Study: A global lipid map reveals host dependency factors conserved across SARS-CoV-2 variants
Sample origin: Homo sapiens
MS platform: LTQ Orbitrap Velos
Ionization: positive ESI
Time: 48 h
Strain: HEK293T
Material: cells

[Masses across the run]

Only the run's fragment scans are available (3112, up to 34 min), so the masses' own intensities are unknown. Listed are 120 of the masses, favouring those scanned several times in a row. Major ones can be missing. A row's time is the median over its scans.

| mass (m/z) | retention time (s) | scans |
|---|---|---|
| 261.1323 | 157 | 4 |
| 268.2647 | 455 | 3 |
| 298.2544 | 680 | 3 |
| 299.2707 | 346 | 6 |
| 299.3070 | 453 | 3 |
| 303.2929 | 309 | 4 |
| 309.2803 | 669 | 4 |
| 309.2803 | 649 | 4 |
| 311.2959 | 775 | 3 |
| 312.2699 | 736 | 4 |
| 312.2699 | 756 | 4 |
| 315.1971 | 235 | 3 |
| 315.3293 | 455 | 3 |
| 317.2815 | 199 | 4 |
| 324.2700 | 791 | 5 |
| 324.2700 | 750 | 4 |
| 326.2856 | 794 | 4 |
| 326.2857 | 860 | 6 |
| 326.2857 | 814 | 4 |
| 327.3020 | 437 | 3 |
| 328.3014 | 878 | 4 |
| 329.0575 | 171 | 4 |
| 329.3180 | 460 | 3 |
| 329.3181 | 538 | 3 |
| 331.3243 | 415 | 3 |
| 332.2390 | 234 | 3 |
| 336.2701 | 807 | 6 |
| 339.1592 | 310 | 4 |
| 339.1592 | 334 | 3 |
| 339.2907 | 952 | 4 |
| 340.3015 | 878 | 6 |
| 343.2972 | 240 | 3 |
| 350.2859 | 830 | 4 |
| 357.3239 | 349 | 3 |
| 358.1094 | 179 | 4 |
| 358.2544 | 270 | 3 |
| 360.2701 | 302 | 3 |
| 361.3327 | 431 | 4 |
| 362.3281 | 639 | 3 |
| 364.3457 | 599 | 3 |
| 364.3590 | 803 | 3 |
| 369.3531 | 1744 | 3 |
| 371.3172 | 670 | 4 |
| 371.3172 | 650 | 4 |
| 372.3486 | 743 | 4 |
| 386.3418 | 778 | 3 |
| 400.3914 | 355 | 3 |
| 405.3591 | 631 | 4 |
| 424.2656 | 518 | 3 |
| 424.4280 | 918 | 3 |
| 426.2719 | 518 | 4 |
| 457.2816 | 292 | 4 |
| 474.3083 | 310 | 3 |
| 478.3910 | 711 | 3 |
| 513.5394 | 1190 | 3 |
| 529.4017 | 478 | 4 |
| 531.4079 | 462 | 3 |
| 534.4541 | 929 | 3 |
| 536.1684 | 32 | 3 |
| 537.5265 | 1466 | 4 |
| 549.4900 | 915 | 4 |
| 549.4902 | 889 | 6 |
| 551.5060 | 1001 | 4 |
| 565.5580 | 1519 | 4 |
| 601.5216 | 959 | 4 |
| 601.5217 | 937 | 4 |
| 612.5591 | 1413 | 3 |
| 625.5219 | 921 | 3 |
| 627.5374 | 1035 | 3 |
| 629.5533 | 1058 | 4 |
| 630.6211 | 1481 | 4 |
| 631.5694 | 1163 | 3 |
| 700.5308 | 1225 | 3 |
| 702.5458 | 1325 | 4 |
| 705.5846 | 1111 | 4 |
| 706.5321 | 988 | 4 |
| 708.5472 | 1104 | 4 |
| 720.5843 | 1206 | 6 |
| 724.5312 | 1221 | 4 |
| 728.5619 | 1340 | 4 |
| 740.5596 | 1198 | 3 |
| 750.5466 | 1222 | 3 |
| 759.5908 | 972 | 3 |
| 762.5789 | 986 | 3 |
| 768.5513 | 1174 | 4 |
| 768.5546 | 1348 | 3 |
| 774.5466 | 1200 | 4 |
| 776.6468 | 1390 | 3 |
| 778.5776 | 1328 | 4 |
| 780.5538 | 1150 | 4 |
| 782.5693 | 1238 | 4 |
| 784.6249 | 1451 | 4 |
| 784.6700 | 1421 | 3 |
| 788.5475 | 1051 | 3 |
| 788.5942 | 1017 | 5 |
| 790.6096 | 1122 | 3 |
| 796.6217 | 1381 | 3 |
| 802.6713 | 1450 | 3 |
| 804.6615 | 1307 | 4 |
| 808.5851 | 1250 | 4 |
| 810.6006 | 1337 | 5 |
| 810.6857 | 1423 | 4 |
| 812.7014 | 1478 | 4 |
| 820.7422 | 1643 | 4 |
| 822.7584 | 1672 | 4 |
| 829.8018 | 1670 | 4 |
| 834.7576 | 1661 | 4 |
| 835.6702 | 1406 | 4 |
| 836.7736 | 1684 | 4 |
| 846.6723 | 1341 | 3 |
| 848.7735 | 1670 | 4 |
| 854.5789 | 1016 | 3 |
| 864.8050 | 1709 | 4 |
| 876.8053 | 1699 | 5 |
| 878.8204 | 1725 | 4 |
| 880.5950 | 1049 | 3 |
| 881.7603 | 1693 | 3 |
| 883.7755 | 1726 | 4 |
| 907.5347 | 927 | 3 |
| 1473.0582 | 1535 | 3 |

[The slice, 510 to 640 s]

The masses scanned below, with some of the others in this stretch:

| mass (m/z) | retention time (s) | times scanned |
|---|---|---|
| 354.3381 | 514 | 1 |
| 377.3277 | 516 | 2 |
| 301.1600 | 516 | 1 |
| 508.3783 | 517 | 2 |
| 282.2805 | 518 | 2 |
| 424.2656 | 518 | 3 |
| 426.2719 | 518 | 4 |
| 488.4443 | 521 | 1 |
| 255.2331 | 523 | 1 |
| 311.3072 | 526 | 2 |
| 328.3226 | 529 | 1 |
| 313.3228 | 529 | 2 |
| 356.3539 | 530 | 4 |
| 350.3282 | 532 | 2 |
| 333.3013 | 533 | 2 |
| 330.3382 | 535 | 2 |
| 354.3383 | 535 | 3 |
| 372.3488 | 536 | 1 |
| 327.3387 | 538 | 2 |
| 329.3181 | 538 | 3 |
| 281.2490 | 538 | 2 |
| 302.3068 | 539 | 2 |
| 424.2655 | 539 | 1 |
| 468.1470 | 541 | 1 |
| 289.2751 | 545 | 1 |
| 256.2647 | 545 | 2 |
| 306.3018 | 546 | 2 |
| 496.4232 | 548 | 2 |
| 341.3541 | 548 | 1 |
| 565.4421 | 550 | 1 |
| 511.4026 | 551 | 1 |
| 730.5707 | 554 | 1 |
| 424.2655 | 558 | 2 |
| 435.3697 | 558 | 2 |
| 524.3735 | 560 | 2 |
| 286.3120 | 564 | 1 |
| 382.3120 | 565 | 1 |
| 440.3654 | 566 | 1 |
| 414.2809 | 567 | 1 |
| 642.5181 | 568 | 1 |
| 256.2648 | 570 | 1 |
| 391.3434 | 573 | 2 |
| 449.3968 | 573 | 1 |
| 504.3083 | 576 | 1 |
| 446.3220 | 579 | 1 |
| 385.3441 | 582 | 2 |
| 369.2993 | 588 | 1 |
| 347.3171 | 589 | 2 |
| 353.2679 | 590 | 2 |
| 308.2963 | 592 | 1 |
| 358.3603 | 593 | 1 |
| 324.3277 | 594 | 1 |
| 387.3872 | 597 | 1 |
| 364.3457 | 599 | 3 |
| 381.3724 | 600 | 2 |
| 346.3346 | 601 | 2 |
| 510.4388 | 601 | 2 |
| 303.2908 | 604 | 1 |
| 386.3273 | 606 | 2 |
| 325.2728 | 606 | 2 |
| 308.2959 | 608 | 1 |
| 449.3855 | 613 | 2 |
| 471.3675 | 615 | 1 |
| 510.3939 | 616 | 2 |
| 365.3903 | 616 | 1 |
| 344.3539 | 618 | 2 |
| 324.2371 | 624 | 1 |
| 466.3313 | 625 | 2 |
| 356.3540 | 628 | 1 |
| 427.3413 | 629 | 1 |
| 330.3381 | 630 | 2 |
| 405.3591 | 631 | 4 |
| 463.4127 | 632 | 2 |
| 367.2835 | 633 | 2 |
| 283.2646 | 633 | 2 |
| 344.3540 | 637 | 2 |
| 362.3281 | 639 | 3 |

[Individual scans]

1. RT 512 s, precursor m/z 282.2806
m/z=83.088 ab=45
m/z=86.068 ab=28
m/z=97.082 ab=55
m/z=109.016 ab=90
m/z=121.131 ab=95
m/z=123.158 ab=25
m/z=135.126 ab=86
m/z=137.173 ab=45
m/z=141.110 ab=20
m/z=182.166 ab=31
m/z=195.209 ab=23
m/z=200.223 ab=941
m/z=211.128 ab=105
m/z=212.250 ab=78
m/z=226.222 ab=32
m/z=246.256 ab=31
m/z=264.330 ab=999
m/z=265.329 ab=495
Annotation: Best ion formula, uncertain: C18H36NO+. A better scan would help confirm this. Much of the strong signal is not assigned to this ion.

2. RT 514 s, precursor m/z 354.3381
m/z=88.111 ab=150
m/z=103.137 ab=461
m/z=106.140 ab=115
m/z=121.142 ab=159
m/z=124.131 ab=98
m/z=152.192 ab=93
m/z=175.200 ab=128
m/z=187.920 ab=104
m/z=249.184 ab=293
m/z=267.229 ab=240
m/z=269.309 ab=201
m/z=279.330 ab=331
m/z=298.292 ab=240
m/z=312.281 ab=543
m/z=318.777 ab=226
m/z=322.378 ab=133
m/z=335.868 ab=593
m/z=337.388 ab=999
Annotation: Best ion formula, uncertain: C22H44NO2+. Much of the strong signal is not assigned to this ion.

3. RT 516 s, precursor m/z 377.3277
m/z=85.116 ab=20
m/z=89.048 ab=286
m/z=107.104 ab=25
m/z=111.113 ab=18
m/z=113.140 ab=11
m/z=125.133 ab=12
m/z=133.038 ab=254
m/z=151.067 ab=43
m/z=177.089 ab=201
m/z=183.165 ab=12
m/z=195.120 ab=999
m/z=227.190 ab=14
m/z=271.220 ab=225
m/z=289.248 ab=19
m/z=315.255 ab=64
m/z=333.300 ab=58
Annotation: Composition C21H45O5+; not identified further. A better scan would help confirm this. Much of the strong signal is not assigned to this ion.

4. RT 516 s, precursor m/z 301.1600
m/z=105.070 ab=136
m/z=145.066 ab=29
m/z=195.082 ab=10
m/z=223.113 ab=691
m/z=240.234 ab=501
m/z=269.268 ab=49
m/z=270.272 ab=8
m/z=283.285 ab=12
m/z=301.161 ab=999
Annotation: Best ion formula, uncertain: C22H21O+. Estimated probability 0.60.
Fragment ions:
m/z 105.070 C8H9+
m/z 145.066 C10H9O+
m/z 223.113 C16H15O+ (C6H6 lost)
m/z 301.161 C22H21O+ (precursor)

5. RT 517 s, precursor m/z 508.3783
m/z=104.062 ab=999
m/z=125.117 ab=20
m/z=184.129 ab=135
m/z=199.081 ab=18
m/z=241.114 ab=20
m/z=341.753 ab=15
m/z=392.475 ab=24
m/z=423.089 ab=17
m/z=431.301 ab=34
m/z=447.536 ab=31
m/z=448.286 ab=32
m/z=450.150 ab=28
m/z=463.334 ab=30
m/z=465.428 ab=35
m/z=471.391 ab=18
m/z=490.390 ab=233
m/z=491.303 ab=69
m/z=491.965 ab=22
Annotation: Best ion formula, uncertain: C26H55NO6P+. Estimated probability 0.59.

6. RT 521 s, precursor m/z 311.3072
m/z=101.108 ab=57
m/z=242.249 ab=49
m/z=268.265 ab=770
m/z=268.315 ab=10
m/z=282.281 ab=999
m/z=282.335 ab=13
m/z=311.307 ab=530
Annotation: C19H39N2O+; most likely C19H38N2O as [M+H]+. No structure assigned. Estimated probability 0.85.
Fragment ions:
m/z 101.108 C5H13N2+
m/z 242.249 C15H32NO+ (C4H7N lost)
m/z 268.265 C17H34NO+ (C2H5N lost)
m/z 282.281 C18H36NO+ (CH3N lost)
m/z 311.307 C19H39N2O+ (precursor)

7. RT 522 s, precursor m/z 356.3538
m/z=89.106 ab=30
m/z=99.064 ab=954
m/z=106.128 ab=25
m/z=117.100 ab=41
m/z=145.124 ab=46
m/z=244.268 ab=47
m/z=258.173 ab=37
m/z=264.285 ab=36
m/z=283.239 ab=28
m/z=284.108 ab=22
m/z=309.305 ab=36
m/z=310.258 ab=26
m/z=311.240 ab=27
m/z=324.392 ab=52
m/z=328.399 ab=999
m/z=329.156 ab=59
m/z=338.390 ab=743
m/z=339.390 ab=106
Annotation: Best ion formula, uncertain: C22H46NO2+. Much of the strong signal is not assigned to this ion.

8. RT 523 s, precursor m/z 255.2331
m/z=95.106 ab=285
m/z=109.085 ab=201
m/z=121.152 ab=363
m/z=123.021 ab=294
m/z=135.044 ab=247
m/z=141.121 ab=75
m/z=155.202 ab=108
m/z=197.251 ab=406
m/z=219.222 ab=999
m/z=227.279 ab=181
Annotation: Composition C16H31O2+; not identified further. A better scan would help confirm this. Much of the strong signal is not assigned to this ion.

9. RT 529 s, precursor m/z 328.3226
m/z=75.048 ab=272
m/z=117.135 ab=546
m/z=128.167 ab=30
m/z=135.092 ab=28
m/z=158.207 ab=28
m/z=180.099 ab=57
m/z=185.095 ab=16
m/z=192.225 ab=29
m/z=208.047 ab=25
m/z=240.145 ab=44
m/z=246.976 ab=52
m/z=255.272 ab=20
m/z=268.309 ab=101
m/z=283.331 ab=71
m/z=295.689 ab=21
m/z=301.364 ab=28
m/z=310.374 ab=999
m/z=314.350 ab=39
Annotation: Best ion formula, uncertain: C20H42NO2+. Much of the strong signal is not assigned to this ion.

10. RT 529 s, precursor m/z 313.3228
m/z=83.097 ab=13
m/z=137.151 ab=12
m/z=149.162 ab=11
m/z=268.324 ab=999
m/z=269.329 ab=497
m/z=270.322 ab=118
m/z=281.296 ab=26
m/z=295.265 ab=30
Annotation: Composition C19H41N2O+; not identified further. A better scan would help confirm this. Much of the strong signal is not assigned to this ion.

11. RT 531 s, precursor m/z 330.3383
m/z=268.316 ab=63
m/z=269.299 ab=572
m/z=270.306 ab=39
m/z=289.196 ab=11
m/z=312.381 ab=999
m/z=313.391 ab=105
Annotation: Best ion formula, uncertain: C20H44NO2+. Much of the strong signal is not assigned to this ion.

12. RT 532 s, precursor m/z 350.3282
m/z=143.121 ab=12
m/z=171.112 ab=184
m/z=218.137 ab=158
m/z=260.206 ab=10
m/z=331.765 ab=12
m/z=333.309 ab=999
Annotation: Best ion formula, uncertain: C19H44NO4+. Another ion of the same compound would help confirm this. Much of the strong signal is not assigned to this ion.

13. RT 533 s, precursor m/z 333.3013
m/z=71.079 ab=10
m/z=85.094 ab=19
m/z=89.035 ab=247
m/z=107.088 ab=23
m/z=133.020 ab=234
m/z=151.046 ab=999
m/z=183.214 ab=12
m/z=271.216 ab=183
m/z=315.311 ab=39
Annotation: Composition C19H41O4+; not identified further. A better scan would help confirm this. Much of the strong signal is not assigned to this ion.

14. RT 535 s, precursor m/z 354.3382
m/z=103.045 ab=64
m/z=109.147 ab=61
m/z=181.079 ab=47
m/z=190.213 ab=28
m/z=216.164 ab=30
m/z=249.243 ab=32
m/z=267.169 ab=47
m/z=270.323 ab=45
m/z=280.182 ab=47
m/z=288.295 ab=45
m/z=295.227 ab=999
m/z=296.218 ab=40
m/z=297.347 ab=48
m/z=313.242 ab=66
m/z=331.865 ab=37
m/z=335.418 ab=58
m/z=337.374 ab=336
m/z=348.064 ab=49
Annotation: Best ion formula, uncertain: C22H44NO2+. A better scan would help confirm this. Much of the strong signal is not assigned to this ion.

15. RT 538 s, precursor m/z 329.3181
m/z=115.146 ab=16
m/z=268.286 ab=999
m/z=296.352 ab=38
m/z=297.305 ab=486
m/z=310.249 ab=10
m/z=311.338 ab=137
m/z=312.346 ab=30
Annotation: Best ion formula, uncertain: C19H41N2O2+. A better scan would help confirm this.

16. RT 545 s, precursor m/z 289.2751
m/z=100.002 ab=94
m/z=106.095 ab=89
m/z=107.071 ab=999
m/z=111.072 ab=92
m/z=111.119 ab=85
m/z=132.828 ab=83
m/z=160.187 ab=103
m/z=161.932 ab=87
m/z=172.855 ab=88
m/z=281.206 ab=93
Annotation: Best ion formula, uncertain: C17H37O3+. A better scan would help confirm this. Estimated probability 0.90.
Ranked candidates for C17H36O3 [M+H]+:
14% 2-[2-(11-methyldodecoxy)ethoxy]ethanol, CC(C)CCCCCCCCCCOCCOCCO
8% 2-(2-tridecoxyethoxy)ethanol, CCCCCCCCCCCCCOCCOCCO
4% 2-(2-tridecan-5-yloxyethoxy)ethanol, CCCCCCCCC(CCCC)OCCOCCO
3% 2-(2-tridecan-6-yloxyethoxy)ethanol, CCCCCCCC(CCCCC)OCCOCCO
3% 2-(2-tridecan-3-yloxyethoxy)ethanol, CCCCCCCCCCC(CC)OCCOCCO
68% none of these
Fragment ions:
m/z 107.071 C4H11O3+

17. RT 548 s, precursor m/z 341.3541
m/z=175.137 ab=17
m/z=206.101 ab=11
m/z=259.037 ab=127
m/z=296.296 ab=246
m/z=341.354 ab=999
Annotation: Tentatively N-[3-(dimethylamino)propyl]hexadecanamide, CCCCCCCCCCCCCCCC(=O)NCCCN(C)C or a related isomer (C21H44N2O, [M+H]+). Estimated probability 0.52.
Fragment ions:
m/z 296.296 C19H38NO+ (C2H7N lost)
m/z 341.354 C21H45N2O+ (precursor)

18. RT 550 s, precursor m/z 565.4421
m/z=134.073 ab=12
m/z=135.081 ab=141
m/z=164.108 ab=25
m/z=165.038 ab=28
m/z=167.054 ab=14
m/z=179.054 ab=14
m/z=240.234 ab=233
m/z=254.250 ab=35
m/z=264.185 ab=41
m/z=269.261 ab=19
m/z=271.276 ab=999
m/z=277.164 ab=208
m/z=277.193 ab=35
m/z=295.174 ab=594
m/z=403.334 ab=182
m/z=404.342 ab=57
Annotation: Small ions: 135.081 C9H11O+. Formula candidates: C33H61N2O3S+ 0.17. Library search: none.

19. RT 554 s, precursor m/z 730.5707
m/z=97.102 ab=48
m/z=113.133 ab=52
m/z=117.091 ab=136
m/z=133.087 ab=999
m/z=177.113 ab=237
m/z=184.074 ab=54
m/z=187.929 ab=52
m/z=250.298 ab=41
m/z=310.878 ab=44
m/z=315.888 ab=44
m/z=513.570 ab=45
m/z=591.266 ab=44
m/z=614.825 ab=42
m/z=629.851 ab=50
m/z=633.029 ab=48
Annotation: Tentatively CCCCCCCCCCCCCCCOCCOCCOCCOCCOCCOCCOCCOCCOCCOCCOCCO or a related isomer (C37H76O12, [M+NH4]+). Estimated probability 0.52. Likely class: Organooxygen compounds.
Ranked candidates for C37H76O12 [M+NH4]+:
50% CCCCCCCCCCCCCCCOCCOCCOCCOCCOCCOCCOCCOCCOCCOCCOCCO
50% none of these
Fragment ions:
m/z 97.102 C7H13+
m/z 113.133 C8H17+
m/z 117.091 C6H13O2+
m/z 133.087 C6H13O3+
m/z 177.113 C8H17O4+

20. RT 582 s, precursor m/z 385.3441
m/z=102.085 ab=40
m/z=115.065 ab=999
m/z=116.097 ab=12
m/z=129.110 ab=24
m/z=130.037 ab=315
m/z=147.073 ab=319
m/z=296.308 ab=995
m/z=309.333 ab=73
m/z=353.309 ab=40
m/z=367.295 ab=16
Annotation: Composition C22H45N2O3+; not identified further. A better scan would help confirm this. Much of the strong signal is not assigned to this ion.

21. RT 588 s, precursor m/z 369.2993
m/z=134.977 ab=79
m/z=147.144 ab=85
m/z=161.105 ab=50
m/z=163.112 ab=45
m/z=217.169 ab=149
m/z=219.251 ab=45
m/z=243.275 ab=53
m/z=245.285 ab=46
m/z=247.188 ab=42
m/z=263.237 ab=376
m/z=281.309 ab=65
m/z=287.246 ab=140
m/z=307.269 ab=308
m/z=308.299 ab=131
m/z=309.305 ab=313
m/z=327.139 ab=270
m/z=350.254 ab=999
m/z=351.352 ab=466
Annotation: Composition C20H42NaO4+; not identified further. Another ion of the same compound would help confirm this. Much of the strong signal is not assigned to this ion.

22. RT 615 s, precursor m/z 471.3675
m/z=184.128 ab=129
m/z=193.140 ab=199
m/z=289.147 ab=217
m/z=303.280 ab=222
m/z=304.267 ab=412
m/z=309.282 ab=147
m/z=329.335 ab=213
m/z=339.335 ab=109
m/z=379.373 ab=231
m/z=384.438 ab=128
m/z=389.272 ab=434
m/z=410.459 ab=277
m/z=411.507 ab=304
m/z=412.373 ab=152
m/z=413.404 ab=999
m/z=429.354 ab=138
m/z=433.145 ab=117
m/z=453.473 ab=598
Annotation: Composition C25H52NaO6+; not identified further. Another ion of the same compound would help confirm this.

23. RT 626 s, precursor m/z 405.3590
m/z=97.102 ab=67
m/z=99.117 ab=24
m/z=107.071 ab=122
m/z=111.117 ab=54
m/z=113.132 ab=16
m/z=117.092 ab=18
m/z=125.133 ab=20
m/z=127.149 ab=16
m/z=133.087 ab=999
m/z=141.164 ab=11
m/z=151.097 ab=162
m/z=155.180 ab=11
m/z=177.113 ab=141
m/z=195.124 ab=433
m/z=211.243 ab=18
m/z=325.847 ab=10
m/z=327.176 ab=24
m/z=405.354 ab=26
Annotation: C23H49O5+; most likely C23H48O5 as [M+H]+. No structure assigned. Estimated probability 0.99. Likely class: Organooxygen compounds.
Fragment ions:
m/z 97.102 C7H13+
m/z 107.071 C4H11O3+
m/z 111.117 C8H15+
m/z 151.097 C6H15O4+
m/z 195.124 C8H19O5+

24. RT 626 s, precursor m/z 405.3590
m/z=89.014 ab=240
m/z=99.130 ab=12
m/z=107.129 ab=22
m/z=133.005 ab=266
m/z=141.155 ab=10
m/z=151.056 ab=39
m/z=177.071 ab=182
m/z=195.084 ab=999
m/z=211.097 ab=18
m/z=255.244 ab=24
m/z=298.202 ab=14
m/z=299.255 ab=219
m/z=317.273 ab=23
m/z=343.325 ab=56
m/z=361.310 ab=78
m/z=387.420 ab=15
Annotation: Composition C23H49O5+; not identified further. A better scan would help confirm this. Much of the strong signal is not assigned to this ion.

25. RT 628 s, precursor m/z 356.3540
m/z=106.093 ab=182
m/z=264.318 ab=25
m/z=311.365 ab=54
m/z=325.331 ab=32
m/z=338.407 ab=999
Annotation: Composition C22H46NO2+; not identified further. Much of the strong signal is not assigned to this ion.

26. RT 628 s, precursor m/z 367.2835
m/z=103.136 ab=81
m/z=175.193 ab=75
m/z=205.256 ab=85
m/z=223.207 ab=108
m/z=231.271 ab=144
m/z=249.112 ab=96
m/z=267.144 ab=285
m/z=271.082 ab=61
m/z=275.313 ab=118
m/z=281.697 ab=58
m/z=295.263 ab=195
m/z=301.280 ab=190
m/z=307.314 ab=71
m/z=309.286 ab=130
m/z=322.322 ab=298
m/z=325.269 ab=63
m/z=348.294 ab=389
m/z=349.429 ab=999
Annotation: Composition C20H40NaO4+; not identified further. Another ion of the same compound would help confirm this. Much of the strong signal is not assigned to this ion.

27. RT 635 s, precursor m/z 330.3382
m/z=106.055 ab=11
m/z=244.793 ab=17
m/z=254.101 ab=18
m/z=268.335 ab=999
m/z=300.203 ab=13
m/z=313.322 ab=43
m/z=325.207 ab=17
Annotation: Composition C20H44NO2+; not identified further.

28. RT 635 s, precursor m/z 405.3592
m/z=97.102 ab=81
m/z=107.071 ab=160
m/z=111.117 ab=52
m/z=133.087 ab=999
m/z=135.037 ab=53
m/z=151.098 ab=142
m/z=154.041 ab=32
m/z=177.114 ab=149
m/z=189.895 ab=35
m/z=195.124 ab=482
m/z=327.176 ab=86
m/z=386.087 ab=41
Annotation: C23H49O5+; most likely C23H48O5 as [M+H]+. No structure assigned. Estimated probability 0.99.
Fragment ions:
m/z 97.102 C7H13+
m/z 107.071 C4H11O3+
m/z 111.117 C8H15+
m/z 151.098 C6H15O4+
m/z 195.124 C8H19O5+

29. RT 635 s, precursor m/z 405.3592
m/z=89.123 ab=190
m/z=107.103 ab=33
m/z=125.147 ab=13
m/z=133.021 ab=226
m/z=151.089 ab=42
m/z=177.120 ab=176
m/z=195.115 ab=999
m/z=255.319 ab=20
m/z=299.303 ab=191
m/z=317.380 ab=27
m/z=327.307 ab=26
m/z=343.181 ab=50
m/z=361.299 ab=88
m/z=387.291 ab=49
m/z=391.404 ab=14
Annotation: Composition C23H49O5+; not identified further. A better scan would help confirm this.

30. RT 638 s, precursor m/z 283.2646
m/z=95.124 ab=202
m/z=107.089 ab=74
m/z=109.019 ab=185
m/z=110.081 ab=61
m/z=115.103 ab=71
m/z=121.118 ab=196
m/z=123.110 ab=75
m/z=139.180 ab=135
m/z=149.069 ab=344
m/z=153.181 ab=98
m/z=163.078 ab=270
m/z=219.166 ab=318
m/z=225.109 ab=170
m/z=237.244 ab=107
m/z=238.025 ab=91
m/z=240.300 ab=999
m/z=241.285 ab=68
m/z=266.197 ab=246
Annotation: Best ion formula, uncertain: C18H35O2+. A better scan would help confirm this. Much of the strong signal is not assigned to this ion.

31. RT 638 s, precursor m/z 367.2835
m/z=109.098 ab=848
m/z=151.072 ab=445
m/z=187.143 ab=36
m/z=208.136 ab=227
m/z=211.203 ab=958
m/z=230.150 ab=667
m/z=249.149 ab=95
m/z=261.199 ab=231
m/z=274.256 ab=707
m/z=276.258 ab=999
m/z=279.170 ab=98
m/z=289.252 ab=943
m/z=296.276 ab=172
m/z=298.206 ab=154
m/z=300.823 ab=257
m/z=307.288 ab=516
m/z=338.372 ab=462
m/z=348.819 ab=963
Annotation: Composition C20H40NaO4+; not identified further. Another ion of the same compound would help confirm this. Much of the strong signal is not assigned to this ion.

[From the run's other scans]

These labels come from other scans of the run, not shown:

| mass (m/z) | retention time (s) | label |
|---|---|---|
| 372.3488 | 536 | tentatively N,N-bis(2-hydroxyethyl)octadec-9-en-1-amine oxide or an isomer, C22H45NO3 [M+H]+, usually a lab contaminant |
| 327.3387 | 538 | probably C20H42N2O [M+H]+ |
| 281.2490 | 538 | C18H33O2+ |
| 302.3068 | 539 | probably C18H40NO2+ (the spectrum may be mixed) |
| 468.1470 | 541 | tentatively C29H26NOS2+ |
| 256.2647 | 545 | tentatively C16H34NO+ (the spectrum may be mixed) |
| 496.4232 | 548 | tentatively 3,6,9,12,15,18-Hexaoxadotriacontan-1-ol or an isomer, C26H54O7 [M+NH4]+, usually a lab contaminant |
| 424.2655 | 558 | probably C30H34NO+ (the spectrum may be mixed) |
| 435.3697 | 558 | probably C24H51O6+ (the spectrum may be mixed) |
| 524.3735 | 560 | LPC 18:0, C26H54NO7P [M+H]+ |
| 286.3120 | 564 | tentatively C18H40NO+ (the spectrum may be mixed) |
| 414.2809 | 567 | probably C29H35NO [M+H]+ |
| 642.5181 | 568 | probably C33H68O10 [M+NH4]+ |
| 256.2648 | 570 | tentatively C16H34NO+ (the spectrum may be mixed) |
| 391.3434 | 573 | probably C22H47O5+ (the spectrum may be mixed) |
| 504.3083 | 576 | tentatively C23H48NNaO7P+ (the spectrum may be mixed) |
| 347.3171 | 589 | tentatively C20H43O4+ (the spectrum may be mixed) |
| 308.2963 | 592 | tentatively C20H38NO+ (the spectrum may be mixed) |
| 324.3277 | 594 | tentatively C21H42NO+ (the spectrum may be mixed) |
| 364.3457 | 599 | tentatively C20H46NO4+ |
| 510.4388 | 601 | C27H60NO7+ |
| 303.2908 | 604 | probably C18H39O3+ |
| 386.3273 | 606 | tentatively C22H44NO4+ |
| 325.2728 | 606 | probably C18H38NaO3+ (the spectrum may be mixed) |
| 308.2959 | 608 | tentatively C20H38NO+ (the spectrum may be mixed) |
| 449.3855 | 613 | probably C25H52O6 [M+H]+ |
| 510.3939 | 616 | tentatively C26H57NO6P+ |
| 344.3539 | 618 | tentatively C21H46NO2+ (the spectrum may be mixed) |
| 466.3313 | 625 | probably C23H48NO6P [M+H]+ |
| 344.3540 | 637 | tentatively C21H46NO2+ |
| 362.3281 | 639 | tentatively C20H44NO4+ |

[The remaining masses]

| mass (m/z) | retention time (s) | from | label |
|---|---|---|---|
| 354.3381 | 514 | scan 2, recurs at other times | tentatively C22H44NO2+ (the spectrum may be mixed) (perhaps background, or a peak's tail) |
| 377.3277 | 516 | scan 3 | probably C21H45O5+ (the spectrum may be mixed) |
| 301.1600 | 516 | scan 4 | tentatively C22H21O+ |
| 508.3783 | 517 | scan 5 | tentatively C26H55NO6P+ |
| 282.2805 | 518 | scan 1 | tentatively C18H36NO+ (the spectrum may be mixed) |
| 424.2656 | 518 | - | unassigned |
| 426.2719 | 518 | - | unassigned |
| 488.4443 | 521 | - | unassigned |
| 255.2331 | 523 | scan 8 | probably C16H31O2+ (the spectrum may be mixed) |
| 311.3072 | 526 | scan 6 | probably C19H38N2O [M+H]+ |
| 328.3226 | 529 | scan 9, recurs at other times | tentatively C20H42NO2+ (the spectrum may be mixed) (perhaps background, or a peak's tail) |
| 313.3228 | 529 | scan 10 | probably C19H41N2O+ (the spectrum may be mixed) |
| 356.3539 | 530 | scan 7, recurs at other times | tentatively C22H46NO2+ (the spectrum may be mixed) (perhaps background, or a peak's tail) |
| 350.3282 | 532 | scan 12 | tentatively C19H44NO4+ (the spectrum may be mixed) |
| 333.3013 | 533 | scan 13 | probably C19H41O4+ (the spectrum may be mixed) |
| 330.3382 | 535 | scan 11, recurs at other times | tentatively C20H44NO2+ (the spectrum may be mixed) (perhaps background, or a peak's tail) |
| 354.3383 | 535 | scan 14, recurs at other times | tentatively C22H44NO2+ (the spectrum may be mixed) (perhaps background, or a peak's tail) |
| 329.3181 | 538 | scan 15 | tentatively C19H41N2O2+ |
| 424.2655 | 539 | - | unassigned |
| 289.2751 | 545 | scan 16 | tentatively C17H37O3+ |
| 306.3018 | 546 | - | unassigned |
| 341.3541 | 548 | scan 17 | tentatively N-[3-(dimethylamino)propyl]hexadecanamide or an isomer, C21H44N2O [M+H]+, usually a lab contaminant |
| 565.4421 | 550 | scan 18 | unassigned |
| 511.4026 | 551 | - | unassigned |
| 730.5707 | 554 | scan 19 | tentatively CCCCCCCCCCCCCCCOCCOCCOCCOCCOCCOCCOCCOCCOCCOCCOCCO or an isomer, C37H76O12 [M+NH4]+, usually a lab contaminant |
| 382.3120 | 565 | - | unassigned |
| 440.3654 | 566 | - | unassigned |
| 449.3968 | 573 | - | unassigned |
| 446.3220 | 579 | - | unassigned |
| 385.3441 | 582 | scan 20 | probably C22H45N2O3+ (the spectrum may be mixed) |
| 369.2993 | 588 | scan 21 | probably C20H42NaO4+ (the spectrum may be mixed) |
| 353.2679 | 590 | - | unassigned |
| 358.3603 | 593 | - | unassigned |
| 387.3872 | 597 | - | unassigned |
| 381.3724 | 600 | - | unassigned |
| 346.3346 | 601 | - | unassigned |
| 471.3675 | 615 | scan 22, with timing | probably [M+Na]+ of the molecule that gives 449.3855 (C25H52O6) |
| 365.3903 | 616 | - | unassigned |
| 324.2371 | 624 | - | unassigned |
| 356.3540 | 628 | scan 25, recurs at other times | probably C22H46NO2+ (the spectrum may be mixed) (perhaps background, or a peak's tail) |
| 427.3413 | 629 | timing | probably [M+Na]+ of the molecule that gives 405.3591 (C23H48O5) |
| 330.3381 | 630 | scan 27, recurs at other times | probably C20H44NO2+ (perhaps background, or a peak's tail) |
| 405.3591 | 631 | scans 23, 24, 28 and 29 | probably C23H48O5 [M+H]+ |
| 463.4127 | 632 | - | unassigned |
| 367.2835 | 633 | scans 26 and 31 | probably C20H40NaO4+ (the spectrum may be mixed) |
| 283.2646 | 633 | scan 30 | tentatively C18H35O2+ (the spectrum may be mixed) |

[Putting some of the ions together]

- At 613 s, 2 masses probably come from one molecule, C25H52O6: 449.3855 [M+H]+ and 471.3675 [M+Na]+.
- At 631 s, 2 masses probably come from one molecule, C23H48O5: 405.3591 [M+H]+ and 427.3413 [M+Na]+.